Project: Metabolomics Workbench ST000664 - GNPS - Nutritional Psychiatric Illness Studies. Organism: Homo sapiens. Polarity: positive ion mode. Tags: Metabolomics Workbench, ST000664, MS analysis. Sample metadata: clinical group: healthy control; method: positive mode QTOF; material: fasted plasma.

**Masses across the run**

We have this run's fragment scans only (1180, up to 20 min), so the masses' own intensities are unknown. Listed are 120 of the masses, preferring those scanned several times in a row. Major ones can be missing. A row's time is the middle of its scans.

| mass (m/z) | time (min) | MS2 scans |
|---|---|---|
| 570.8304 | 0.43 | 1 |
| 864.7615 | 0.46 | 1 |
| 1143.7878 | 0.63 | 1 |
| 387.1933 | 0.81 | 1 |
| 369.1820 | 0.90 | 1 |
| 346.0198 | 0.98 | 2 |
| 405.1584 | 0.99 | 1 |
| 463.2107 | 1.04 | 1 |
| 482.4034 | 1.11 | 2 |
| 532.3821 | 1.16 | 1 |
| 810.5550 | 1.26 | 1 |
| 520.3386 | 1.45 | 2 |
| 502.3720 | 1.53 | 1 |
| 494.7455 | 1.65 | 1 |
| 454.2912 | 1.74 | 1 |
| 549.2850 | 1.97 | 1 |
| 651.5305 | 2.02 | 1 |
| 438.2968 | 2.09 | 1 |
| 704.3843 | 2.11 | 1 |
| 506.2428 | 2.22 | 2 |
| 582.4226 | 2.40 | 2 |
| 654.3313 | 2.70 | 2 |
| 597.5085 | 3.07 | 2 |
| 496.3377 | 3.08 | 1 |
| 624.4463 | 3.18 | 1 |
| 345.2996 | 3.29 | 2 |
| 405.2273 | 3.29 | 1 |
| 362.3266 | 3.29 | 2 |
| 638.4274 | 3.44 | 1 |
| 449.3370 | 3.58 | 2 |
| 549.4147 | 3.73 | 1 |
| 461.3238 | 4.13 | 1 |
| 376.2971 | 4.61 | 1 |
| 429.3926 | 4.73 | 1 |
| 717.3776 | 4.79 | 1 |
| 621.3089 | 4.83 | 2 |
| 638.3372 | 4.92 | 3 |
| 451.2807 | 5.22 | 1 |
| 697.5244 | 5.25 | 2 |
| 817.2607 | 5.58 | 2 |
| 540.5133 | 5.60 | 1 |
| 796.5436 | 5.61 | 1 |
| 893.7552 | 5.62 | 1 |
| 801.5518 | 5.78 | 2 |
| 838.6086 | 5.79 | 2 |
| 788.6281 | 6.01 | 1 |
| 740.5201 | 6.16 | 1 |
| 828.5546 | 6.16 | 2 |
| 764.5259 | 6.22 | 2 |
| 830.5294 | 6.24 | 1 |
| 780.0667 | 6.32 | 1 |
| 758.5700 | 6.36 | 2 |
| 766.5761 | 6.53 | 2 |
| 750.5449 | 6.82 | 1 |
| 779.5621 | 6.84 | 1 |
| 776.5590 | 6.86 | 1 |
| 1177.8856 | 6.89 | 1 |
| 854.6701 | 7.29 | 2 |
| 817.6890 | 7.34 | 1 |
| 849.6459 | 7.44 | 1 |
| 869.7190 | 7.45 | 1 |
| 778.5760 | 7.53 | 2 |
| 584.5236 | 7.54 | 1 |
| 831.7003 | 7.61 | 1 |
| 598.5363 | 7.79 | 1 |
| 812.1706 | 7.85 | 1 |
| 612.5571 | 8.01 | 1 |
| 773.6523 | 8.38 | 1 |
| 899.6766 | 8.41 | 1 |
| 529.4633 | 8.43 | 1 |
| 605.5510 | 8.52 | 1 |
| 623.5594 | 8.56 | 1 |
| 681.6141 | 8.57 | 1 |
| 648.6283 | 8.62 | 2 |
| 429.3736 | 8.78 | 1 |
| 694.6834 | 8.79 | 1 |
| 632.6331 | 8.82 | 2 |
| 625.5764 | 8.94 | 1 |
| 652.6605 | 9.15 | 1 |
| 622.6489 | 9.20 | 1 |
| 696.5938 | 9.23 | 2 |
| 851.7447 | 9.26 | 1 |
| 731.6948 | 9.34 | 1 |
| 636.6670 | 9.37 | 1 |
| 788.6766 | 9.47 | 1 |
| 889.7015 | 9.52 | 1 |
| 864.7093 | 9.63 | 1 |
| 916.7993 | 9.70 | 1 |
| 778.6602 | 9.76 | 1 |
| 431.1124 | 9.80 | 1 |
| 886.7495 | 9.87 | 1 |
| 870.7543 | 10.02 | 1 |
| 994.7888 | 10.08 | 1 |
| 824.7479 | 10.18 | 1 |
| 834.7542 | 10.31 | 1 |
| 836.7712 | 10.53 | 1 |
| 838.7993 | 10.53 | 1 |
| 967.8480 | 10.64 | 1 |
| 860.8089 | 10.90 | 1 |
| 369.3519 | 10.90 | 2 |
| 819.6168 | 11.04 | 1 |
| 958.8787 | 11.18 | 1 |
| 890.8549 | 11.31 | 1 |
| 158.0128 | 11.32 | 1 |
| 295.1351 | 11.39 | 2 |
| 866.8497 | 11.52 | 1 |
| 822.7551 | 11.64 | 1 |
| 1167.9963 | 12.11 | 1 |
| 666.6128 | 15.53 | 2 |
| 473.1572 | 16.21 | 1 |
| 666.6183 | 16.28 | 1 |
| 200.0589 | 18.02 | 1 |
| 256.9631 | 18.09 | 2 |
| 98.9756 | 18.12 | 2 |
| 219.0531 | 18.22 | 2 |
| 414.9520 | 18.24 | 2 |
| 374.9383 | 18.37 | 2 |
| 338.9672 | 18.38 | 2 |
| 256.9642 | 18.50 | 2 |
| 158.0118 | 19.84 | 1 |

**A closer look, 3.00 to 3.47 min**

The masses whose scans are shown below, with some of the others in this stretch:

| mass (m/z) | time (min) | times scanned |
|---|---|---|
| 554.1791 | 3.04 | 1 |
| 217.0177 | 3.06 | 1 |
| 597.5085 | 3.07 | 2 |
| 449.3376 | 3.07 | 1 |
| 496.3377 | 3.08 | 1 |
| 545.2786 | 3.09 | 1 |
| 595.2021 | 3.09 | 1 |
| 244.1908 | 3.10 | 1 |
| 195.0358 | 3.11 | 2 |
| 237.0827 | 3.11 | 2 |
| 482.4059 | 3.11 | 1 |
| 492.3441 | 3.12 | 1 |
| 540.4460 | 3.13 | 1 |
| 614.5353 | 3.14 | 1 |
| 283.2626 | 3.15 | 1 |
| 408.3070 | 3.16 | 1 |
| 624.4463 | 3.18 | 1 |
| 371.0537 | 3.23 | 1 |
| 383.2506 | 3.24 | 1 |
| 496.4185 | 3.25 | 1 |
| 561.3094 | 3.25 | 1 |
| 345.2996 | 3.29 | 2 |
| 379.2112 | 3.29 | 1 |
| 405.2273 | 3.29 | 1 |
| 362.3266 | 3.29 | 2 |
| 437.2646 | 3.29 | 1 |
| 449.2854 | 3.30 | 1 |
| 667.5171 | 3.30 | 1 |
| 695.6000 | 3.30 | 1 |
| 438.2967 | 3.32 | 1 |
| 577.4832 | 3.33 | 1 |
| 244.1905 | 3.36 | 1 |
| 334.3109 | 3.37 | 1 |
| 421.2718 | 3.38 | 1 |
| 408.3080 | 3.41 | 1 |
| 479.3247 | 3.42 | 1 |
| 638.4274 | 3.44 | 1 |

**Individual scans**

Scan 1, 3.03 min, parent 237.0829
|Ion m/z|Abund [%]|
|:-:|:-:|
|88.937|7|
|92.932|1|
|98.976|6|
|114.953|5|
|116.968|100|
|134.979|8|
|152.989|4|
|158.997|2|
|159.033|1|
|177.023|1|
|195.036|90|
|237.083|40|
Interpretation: Likely inorganic or metal-containing ion. Estimated probability 0.93.

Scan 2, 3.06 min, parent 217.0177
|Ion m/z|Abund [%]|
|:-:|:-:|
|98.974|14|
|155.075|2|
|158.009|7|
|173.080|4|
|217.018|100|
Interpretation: Probably not a sample metabolite as such: iron adduct ion, FeC10H11NO+. Estimated probability 0.55.

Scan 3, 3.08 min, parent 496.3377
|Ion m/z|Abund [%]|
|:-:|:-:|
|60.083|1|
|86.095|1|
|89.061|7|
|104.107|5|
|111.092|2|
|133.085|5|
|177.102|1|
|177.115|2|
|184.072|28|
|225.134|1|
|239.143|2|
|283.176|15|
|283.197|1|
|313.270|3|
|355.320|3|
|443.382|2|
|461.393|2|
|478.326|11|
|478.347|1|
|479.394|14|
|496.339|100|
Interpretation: Ion formula probably C24H51NO7P+. This scan alone may not settle the call.

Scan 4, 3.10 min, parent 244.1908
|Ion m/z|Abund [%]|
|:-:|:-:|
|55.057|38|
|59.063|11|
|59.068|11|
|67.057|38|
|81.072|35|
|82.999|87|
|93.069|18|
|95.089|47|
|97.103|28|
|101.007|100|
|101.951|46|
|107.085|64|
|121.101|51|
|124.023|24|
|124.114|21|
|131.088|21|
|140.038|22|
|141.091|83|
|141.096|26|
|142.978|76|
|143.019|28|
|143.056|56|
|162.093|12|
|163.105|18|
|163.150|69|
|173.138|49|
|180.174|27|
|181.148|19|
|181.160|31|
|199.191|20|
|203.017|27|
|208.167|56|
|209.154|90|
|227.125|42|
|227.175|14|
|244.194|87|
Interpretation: Mass differences fit H2O + NH3 to 209.154, CH2O2 + H2O to 180.174. No formula scored well. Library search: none.

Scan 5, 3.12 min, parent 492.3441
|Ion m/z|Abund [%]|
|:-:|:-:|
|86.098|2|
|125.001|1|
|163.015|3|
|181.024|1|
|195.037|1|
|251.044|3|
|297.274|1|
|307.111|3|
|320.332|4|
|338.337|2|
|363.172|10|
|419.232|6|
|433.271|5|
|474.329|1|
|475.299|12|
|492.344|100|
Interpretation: Mass differences fit C3H9N to 433.271. Low-mass fragments fit 86.098 C5H12N+. No formula scored well. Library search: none.

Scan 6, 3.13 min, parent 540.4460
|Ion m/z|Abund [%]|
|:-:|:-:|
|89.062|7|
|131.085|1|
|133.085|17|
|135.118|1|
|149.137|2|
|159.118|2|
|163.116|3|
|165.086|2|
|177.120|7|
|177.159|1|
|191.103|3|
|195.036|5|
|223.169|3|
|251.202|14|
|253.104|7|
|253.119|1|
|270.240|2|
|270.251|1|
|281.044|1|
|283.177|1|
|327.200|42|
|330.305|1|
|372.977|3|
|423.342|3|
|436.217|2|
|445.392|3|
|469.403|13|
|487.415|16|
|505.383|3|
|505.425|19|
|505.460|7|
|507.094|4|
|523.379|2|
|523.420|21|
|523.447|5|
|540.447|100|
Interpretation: Ion formula probably C28H62NO8+. Estimated probability 0.54.
Structure candidates for C28H58O8 [M+NH4]+, most likely first: CCCCCCCCCCCCCCOCCOCCOCCOCCOCCOCCOCCO, p=40% | none of these, p=60%
Assigned peaks: 540.447 = precursor | 523.420 = C28H59O8+ | 445.392 = C26H53O5+ | 327.200 = C14H31O8+ | 251.202 = C16H27O2+ | 223.169 = C14H23O2+

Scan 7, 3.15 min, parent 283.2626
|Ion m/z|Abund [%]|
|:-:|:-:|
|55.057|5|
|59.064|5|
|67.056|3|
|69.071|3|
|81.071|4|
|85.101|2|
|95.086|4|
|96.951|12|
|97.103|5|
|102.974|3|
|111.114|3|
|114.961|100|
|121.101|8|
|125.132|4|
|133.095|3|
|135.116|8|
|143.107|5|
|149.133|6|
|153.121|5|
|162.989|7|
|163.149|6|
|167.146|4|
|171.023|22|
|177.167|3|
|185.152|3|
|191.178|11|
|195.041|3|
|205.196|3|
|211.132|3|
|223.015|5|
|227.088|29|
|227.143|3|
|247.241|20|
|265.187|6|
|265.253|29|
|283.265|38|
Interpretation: The ion is C18H35O2+. Much of the strong signal is not assigned to this ion.

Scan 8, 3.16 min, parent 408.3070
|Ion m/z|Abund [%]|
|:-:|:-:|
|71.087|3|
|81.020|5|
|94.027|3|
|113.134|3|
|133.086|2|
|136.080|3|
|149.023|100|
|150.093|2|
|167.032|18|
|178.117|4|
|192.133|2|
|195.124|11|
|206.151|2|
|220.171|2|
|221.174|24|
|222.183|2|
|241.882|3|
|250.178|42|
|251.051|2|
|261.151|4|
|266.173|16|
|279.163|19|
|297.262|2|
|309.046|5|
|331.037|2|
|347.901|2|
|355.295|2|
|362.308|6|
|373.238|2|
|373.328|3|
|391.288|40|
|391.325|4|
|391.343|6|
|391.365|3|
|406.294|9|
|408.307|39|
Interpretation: Likely formula C24H38O4 ([M+NH4]+, ion C24H42NO4+).

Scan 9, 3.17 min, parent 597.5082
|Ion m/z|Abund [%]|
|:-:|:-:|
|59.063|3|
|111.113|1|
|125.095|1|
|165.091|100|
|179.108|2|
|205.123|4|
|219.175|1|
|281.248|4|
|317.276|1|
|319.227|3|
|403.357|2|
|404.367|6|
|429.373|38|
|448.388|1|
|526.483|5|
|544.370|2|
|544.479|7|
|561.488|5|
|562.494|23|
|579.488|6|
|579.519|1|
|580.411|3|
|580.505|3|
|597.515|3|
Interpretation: Ion formula probably C36H69O6+. This ion alone may not settle the call. Estimated probability 0.54.
Assigned peaks: 597.515 = precursor | 562.494 = C36H66O4+• | 561.488 = C36H65O4+ | 281.248 = C18H33O2+ | 165.091 = C10H13O2+

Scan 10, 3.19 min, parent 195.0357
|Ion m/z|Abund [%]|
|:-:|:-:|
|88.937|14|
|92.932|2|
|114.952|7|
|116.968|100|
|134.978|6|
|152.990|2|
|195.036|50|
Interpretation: Likely inorganic or metal-containing ion. Estimated probability 0.80.

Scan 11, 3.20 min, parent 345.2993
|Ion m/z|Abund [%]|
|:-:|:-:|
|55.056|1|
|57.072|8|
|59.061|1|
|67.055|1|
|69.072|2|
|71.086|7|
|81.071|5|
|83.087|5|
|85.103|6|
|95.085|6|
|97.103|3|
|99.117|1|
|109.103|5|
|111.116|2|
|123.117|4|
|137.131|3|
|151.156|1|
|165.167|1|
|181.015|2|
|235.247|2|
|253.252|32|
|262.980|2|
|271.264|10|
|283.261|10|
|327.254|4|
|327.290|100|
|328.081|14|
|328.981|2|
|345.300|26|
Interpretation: The ion is C20H41O4+. Estimated probability 1.00.
Assigned peaks: 345.300 = precursor | 327.290 = C20H39O3+ | 271.264 = C17H35O2+ | 253.252 = C17H33O+ | 95.085 = C7H11+ | 85.103 = C6H13+ | 83.087 = C6H11+ | 81.071 = C6H9+ | 71.086 = C5H11+

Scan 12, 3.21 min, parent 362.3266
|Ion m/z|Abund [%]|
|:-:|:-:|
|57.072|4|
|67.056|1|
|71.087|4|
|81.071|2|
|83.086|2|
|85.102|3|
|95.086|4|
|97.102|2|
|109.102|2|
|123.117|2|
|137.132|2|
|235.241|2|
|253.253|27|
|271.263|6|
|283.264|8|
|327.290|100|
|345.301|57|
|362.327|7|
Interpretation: Probably MG 17:0, C20H40O4, as [M+NH4]+. Estimated probability 0.83.
Assigned peaks: 362.327 = precursor | 345.301 = C20H41O4+ | 327.290 = C20H39O3+ | 283.264 = C18H35O2+ | 271.263 = C17H35O2+ | 253.253 = C17H33O+ | 95.086 = C7H11+

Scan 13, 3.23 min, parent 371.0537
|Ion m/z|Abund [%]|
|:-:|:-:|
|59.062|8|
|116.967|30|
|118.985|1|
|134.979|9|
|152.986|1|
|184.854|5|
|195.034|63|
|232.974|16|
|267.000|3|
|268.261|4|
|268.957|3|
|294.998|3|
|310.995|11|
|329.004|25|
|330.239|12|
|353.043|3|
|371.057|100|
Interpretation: Likely metal adduct ion. Estimated probability 0.78.

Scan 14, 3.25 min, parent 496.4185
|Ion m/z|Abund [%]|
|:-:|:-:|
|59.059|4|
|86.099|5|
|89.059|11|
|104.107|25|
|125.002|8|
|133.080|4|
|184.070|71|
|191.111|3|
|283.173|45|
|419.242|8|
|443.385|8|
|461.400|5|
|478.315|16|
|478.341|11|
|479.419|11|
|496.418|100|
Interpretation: Low-mass fragments fit 104.107 C5H14NO+, 59.059 C2H7N2+. No formula scored well. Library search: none.

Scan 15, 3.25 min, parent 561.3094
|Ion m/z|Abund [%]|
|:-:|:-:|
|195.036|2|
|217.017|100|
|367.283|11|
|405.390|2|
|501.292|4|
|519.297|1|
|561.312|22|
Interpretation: Formula candidates: C28H51O7P2+ 0.43; C30H46N2O6P+ 0.10. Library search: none.

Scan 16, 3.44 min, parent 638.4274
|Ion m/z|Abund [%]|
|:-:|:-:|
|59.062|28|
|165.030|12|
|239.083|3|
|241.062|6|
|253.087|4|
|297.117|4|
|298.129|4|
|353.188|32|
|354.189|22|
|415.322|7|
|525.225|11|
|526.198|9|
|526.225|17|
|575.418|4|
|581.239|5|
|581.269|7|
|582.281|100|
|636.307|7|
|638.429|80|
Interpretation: Ion formula probably C35H60NO9+. This scan alone may not settle the call.

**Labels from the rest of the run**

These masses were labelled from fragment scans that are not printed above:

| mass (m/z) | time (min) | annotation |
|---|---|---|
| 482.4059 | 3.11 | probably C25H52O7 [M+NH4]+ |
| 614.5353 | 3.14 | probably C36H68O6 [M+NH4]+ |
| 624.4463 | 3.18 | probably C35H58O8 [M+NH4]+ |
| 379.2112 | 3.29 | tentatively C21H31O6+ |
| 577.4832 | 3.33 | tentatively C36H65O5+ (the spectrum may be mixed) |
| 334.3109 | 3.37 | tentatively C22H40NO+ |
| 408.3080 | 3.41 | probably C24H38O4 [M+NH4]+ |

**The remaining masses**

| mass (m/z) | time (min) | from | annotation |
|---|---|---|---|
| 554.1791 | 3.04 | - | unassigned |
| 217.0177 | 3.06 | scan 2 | probably an iron adduct ion |
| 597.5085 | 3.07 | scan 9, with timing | probably [M+H]+ of the molecule that gives 614.5353 (C36H68O6) |
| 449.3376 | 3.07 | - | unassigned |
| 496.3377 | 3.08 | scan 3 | tentatively C24H51NO7P+ |
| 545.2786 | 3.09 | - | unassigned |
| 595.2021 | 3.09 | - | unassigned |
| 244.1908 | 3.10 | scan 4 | unassigned |
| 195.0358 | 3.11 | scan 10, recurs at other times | probably an inorganic or metal-containing ion (perhaps background, or a peak's tail) |
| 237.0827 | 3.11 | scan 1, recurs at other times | probably an inorganic or metal-containing ion (perhaps background, or a peak's tail) |
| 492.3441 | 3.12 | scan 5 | unassigned |
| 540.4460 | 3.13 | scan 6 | tentatively C28H62NO8+ |
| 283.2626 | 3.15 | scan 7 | probably C18H35O2+ (the spectrum may be mixed) |
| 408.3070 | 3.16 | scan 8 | probably C24H38O4 [M+NH4]+ |
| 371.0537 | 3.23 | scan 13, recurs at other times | probably a metal adduct ion (perhaps background, or a peak's tail) |
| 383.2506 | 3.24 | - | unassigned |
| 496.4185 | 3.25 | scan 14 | unassigned |
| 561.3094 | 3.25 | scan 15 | unassigned |
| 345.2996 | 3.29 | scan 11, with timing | probably [M+H]+ of the molecule that gives 362.3266 (likely MG 17:0) |
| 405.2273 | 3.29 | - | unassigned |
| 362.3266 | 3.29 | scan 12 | likely MG 17:0, C20H40O4 [M+NH4]+ |
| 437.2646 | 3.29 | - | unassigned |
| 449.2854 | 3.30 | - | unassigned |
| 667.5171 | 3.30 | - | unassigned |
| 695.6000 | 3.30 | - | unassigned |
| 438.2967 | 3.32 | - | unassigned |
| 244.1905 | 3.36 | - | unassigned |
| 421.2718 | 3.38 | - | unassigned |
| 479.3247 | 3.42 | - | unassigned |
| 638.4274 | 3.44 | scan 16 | tentatively C35H60NO9+ |

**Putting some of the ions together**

- At 3.14 min, 2 masses probably come from one molecule, C36H68O6: 614.5353 [M+NH4]+ and 597.5085 [M+H]+.
- At 3.29 min, 2 masses probably come from one molecule, likely MG 17:0 (C20H40O4): 362.3266 [M+NH4]+ and 345.2996 [M+H]+.